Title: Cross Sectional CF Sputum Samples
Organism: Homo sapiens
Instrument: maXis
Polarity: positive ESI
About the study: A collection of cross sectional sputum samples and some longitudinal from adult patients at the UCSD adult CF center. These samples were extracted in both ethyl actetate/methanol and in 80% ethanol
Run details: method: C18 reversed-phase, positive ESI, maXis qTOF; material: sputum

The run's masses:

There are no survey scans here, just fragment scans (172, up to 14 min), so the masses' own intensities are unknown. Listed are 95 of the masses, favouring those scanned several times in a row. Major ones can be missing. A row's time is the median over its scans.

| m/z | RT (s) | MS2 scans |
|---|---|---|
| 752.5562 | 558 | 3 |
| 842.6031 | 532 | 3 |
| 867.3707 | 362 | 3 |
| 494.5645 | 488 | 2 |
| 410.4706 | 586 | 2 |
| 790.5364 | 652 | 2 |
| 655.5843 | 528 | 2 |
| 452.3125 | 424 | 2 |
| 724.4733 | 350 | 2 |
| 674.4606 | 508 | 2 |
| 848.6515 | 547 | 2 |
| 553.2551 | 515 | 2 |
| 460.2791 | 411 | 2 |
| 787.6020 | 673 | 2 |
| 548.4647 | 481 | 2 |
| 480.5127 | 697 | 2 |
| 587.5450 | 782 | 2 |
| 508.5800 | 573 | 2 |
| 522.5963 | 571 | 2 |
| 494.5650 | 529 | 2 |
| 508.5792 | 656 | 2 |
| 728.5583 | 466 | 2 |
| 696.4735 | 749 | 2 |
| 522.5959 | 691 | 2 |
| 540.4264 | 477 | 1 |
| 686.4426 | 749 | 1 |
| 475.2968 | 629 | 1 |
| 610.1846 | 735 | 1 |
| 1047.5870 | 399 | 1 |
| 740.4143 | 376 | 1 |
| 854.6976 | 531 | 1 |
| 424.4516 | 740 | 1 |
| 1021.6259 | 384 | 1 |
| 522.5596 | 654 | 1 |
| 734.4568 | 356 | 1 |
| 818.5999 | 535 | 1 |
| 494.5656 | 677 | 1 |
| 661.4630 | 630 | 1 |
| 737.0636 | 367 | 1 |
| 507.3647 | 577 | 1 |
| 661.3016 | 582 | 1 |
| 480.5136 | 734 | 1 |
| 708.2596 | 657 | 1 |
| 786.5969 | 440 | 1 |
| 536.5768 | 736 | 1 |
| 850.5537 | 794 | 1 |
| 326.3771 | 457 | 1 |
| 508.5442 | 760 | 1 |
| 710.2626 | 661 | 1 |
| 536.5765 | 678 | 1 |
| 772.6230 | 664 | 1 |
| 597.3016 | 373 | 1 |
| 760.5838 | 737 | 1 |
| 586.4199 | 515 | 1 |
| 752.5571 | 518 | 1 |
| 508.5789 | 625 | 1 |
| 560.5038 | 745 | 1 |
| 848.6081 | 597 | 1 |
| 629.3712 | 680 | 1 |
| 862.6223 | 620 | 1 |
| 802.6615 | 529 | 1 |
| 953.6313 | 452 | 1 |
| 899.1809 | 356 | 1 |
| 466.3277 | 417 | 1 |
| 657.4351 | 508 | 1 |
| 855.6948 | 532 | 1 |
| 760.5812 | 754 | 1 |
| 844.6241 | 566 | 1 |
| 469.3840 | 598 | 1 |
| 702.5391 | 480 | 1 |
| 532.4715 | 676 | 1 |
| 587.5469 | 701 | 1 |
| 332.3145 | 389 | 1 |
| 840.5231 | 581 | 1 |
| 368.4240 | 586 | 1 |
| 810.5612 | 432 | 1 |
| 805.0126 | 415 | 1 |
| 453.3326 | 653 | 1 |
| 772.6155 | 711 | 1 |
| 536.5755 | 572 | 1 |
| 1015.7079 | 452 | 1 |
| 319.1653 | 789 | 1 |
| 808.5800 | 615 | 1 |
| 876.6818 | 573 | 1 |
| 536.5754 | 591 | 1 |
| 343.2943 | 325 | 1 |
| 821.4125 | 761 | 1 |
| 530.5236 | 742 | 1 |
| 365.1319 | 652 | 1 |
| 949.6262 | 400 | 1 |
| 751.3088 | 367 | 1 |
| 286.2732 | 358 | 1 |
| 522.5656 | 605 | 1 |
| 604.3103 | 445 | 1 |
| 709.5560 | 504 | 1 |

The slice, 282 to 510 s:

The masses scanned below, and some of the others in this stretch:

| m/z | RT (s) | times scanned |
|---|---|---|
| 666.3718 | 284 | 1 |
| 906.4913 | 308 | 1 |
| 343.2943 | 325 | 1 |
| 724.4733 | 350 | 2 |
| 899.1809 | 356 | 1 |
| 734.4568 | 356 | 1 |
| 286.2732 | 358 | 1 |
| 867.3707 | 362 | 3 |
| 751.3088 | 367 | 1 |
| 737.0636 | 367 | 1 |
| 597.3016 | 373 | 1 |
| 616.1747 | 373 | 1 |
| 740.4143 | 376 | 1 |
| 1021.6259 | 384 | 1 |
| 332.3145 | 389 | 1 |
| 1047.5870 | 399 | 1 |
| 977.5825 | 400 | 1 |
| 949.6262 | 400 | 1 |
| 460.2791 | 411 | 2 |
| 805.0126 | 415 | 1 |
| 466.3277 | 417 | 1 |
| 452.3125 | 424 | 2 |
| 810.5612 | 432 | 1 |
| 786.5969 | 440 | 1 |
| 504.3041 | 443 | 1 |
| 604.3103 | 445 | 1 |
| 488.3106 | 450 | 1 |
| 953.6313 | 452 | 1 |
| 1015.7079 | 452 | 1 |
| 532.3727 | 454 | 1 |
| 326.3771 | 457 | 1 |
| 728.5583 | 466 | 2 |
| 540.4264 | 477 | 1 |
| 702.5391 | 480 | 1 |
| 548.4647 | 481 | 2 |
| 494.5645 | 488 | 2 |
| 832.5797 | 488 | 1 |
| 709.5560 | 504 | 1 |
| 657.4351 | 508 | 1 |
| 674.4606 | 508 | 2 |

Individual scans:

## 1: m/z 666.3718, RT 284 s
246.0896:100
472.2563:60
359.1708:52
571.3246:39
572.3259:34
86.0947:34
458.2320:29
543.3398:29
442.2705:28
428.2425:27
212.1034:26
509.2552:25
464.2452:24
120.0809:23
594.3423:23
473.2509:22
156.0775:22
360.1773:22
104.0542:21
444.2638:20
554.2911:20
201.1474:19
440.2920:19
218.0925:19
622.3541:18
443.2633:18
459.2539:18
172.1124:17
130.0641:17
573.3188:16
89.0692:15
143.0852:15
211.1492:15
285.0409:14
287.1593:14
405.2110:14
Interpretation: Fragments with one fitting formula: 172.1124 C12H14N+, 143.0852 C11H11+, 120.0809 C8H10N+.

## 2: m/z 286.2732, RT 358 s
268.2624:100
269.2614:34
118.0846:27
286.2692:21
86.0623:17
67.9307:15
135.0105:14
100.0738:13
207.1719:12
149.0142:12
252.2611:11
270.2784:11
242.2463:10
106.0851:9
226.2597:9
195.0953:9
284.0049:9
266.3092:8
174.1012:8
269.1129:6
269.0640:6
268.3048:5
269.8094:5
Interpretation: Composition C17H36NO2+; not identified further. Much of the strong signal is not assigned to this ion.

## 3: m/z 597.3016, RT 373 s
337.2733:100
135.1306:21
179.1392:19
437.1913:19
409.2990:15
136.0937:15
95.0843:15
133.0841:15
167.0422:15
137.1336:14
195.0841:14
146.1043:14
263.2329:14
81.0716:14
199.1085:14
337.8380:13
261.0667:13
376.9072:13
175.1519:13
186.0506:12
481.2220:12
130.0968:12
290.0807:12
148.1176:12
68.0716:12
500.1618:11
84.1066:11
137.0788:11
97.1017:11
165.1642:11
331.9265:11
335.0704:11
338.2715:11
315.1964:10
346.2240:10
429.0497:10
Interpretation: A weak lead: LPI 18:2, C27H49O12P, [M+H]+.

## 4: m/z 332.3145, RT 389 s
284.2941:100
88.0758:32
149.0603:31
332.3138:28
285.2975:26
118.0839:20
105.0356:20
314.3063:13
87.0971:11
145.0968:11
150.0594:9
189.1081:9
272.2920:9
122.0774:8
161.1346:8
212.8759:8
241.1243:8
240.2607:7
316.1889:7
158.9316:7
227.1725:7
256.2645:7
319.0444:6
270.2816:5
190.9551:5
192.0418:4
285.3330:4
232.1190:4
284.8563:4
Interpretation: Ion formula probably C19H42NO3+. Estimated probability 0.81.
Fragment ions:
88.0758: C4H10NO+
256.2645: C16H34NO+
284.2941: C18H38NO+
314.3063: C19H40NO2+
332.3138: C19H42NO3+ (precursor)

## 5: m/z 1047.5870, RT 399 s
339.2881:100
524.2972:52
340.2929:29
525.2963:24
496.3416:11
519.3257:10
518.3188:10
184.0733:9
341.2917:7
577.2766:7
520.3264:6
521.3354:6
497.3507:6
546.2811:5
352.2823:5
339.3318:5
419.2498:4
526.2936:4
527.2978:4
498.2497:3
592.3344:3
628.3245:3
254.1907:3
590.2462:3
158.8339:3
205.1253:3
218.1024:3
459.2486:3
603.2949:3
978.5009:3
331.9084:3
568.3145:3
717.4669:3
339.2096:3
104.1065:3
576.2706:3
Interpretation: Ion formula probably C48H93N2O18P2+. Estimated probability 0.51.
Fragment ions:
339.2881: C21H39O3+
352.2823: C21H38NO3+

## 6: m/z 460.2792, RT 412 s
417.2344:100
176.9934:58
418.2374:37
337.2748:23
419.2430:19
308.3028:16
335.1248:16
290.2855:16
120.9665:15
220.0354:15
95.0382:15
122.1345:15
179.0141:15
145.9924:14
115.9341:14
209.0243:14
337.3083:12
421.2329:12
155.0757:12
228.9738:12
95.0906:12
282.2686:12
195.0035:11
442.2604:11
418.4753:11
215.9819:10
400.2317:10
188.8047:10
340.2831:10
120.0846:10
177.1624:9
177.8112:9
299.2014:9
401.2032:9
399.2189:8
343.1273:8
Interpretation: Ion formula probably C21H44NNaO6P+.

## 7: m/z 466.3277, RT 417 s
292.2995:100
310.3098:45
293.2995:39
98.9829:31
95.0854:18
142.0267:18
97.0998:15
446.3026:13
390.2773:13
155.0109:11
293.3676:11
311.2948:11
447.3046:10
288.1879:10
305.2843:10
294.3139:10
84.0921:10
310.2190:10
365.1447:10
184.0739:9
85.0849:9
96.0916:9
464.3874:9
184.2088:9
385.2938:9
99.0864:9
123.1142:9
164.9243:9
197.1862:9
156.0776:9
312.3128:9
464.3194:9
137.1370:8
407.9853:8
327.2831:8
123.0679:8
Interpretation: Ion C23H49NO6P+, likely [M+H]+ of C23H48NO6P; structure open. Estimated probability 0.93.
Fragment ions:
95.0854: C7H11+
142.0267: C2H9NO4P+
155.0109: C3H8O5P+
156.0776: C4H15NO3P+
292.2995: C20H38N+
294.3139: C20H40N+
305.2843: C21H37O+
310.3098: C20H40NO+
311.2948: C20H39O2+
390.2773: C20H41NO4P+

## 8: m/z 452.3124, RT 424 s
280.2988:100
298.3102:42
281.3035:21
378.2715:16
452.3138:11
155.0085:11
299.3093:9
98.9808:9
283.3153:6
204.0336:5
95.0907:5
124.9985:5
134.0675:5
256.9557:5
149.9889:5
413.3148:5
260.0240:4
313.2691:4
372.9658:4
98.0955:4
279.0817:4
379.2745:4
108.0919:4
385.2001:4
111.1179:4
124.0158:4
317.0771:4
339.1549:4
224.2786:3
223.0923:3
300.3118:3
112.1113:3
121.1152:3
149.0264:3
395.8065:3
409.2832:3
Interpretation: A weak lead: LPE O-17:1, C22H46NO6P, [M+H]+. Estimated probability 0.62.
Fragment ions:
98.0955: C6H12N+
280.2988: C19H38N+
298.3102: C19H40NO+
452.3138: C22H47NO6P+ (precursor)

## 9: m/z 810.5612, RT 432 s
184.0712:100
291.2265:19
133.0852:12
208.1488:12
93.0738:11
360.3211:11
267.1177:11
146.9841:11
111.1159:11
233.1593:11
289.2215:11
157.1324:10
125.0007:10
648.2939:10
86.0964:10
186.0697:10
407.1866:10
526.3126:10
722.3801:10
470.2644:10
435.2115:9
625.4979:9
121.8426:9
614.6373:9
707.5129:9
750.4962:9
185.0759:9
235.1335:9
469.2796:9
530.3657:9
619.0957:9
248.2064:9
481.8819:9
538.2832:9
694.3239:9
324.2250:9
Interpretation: Ion formula probably C45H81NO9P+. This scan alone may not settle the call.

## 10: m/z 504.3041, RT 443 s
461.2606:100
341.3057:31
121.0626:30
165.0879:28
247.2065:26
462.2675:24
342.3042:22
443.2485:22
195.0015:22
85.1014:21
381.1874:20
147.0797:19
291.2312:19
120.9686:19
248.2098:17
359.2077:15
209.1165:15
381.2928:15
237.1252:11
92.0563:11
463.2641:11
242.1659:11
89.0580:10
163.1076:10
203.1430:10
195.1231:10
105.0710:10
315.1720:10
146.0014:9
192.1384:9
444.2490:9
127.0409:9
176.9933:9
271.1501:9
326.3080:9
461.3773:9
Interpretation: Probably LPE 18:0, C23H48NO7P, as [M+Na]+. Estimated probability 0.74.
Fragment ions:
85.1014: C6H13+
120.9686: C2H2O4P+
121.0626: C6H10NaO+
147.0797: C10H11O+
165.0879: C8H14NaO2+
176.9933: C3H7NaO5P+
192.1384: C12H18NO+
195.0015: C3H9NaO6P+
203.1430: C14H19O+
209.1165: C12H17O3+
247.2065: C17H27O+
291.2312: C17H32NaO2+
341.3057: C21H41O3+
461.2606: C21H43NaO7P+

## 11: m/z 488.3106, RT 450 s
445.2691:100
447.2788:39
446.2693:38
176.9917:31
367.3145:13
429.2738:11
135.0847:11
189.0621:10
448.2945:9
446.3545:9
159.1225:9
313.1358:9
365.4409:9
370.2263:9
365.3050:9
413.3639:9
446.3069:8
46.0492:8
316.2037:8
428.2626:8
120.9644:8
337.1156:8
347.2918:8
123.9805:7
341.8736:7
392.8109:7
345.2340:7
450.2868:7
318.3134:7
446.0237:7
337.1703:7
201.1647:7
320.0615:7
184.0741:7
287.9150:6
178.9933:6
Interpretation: Ion formula probably C23H48NNaO6P+. Estimated probability 0.80. Class: Glycerophospholipids.
Fragment ions:
176.9917: C3H7NaO5P+
201.1647: C15H21+
316.2037: C16H31NO3P+
347.2918: C21H40NaO2+
445.2691: C21H43NaO6P+

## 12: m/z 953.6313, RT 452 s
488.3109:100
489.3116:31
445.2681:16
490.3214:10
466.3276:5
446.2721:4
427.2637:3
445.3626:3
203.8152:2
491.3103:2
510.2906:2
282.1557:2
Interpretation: A weak lead: LPE O-18:1, C23H48NO6P, [2M+Na]+. This ion alone may not settle the call. Estimated probability 0.54.

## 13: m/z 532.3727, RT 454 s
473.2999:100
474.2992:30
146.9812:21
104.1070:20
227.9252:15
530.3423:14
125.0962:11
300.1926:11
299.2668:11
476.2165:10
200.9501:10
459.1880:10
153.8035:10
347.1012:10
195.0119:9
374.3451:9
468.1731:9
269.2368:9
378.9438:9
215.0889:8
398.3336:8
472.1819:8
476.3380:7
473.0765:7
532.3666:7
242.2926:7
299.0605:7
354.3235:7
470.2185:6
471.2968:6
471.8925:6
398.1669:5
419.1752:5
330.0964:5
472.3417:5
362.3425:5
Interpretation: A weak lead: LPC O-18:0, C26H56NO6P, [M+Na]+. Estimated probability 0.57.
Fragment ions:
104.1070: C5H14NO+
125.0962: C8H13O+
146.9812: C2H5NaO4P+
300.1926: C12H31NO5P+
362.3425: C24H44NO+
473.2999: C23H47NaO6P+

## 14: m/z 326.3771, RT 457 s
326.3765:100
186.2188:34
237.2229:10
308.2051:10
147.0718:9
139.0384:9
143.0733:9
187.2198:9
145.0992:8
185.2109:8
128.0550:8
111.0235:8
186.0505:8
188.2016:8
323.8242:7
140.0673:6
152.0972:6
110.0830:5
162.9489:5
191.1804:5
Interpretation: Ion formula probably C22H48N+.

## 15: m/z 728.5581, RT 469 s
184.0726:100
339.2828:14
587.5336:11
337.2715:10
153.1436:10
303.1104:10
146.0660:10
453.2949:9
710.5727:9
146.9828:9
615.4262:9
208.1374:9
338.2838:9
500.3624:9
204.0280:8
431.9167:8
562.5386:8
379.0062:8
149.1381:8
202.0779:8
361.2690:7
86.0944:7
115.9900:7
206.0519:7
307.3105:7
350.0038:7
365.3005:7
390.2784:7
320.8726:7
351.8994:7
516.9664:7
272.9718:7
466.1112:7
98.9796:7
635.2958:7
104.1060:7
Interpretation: Ion formula probably C41H79NO7P+. Estimated probability 0.74. Class: Glycerophospholipids.
Fragment ions:
104.1060: C5H14NO+
337.2715: C21H37O3+
453.2949: C22H46O7P+

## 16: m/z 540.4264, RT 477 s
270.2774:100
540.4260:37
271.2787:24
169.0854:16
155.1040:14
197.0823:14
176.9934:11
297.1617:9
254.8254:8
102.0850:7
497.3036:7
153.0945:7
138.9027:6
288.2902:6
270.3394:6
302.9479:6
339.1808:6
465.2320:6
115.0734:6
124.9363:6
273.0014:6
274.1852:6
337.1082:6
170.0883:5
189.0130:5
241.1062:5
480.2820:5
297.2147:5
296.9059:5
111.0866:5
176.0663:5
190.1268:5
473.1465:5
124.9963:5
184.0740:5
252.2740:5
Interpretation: Ion formula probably C31H58NO6+. Estimated probability 0.57.
Fragment ions:
169.0854: C9H13O3+
197.0823: C13H11NO+•
241.1062: C12H17O5+
270.2774: C17H36NO+
288.2902: C17H38NO2+
540.4260: C31H58NO6+ (precursor)

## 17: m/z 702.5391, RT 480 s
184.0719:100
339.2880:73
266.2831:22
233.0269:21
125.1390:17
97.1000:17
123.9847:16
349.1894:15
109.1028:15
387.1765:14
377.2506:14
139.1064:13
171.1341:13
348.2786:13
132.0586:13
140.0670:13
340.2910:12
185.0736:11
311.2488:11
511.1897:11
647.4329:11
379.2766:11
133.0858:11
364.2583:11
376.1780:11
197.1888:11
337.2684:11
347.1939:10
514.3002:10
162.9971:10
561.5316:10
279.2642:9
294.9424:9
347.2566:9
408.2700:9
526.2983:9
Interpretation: Ion formula probably C39H77NO7P+. Estimated probability 0.57.
Fragment ions:
97.1000: C7H13+
197.1888: C13H25O+
266.2831: C18H36N+
339.2880: C21H39O3+
347.2566: C22H35O3+
364.2583: C22H36O4+•

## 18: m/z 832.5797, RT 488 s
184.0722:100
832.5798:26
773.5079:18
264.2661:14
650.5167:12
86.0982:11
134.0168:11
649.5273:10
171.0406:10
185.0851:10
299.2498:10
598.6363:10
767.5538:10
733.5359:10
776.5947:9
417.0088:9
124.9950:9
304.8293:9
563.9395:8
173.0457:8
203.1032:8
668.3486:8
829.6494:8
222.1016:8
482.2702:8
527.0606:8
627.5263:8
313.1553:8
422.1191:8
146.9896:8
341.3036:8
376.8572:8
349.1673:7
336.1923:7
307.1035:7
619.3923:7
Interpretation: A weak lead: PC 40:7, C48H82NO8P, [M+H]+. Estimated probability 0.66.
Fragment ions:
171.0406: C4H12O5P+
313.1553: C16H26O4P+
336.1923: C15H31NO5P+
341.3036: C21H41O3+
650.5167: C42H68NO4+
767.5538: C44H80O8P+
773.5079: C45H74O8P+
776.5947: C46H83NO6P+
832.5798: C48H83NO8P+ (precursor)

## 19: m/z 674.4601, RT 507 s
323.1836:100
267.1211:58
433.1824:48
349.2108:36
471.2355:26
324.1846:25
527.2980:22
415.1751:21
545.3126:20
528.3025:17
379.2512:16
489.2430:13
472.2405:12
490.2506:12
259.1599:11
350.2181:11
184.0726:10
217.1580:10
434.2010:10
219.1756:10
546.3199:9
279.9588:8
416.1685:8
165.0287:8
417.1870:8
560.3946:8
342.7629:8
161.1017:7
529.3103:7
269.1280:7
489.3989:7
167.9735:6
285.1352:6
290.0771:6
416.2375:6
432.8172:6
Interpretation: Ion formula probably C39H64NO8+. Estimated probability 0.84. Class: Benzene and substituted derivatives. This scan alone may not settle the call.
Fragment ions:
217.1580: C15H21O+
219.1756: C15H23O+
267.1211: C14H19O5+
323.1836: C18H27O5+
350.2181: C16H32NO7+
379.2512: C25H33NO2+•
545.3126: C31H45O8+
560.3946: C33H54NO6+

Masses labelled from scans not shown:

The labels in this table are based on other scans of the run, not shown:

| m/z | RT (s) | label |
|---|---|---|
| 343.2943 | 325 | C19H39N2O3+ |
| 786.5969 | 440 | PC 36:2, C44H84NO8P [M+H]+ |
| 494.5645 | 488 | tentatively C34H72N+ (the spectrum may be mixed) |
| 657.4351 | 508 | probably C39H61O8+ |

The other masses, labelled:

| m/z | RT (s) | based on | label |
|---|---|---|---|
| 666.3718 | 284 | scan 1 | not assigned |
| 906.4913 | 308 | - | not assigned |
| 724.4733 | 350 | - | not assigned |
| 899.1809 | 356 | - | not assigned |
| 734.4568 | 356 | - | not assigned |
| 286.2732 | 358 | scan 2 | probably C17H36NO2+ (the spectrum may be mixed) |
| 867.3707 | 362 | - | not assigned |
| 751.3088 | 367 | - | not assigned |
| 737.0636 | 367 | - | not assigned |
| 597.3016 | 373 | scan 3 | tentatively LPI 18:2, C27H49O12P [M+H]+ |
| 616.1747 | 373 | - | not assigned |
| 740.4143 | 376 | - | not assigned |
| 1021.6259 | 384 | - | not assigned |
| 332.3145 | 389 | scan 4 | tentatively C19H42NO3+ |
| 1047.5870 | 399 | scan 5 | tentatively C48H93N2O18P2+ |
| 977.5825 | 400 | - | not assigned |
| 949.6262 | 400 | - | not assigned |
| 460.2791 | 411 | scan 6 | tentatively C21H44NNaO6P+ |
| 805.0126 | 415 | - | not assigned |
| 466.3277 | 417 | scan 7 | probably C23H48NO6P [M+H]+ |
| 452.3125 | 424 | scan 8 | tentatively LPE O-17:1, C22H46NO6P [M+H]+ |
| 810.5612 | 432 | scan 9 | tentatively C45H81NO9P+ |
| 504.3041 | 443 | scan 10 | likely LPE 18:0, C23H48NO7P [M+Na]+ |
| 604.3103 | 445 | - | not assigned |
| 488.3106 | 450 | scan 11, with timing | probably [M+Na]+ of the molecule that gives 953.6313 (tentatively LPE O-18:1) |
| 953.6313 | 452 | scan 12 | tentatively LPE O-18:1, C23H48NO6P [2M+Na]+ |
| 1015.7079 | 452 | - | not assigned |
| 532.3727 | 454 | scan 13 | tentatively LPC O-18:0, C26H56NO6P [M+Na]+ |
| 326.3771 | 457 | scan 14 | tentatively C22H48N+ |
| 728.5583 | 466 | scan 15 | tentatively C41H79NO7P+ |
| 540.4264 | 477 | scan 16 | tentatively C31H58NO6+ |
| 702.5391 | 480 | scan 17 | tentatively C39H77NO7P+ |
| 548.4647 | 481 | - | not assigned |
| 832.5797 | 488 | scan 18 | tentatively PC 40:7, C48H82NO8P [M+H]+ |
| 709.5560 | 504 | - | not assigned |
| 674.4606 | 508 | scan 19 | tentatively C39H64NO8+ |

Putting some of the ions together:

- At 452 s, 2 masses probably come from one molecule, tentatively LPE O-18:1 (C23H48NO6P): 953.6313 [2M+Na]+ and 488.3106 [M+Na]+.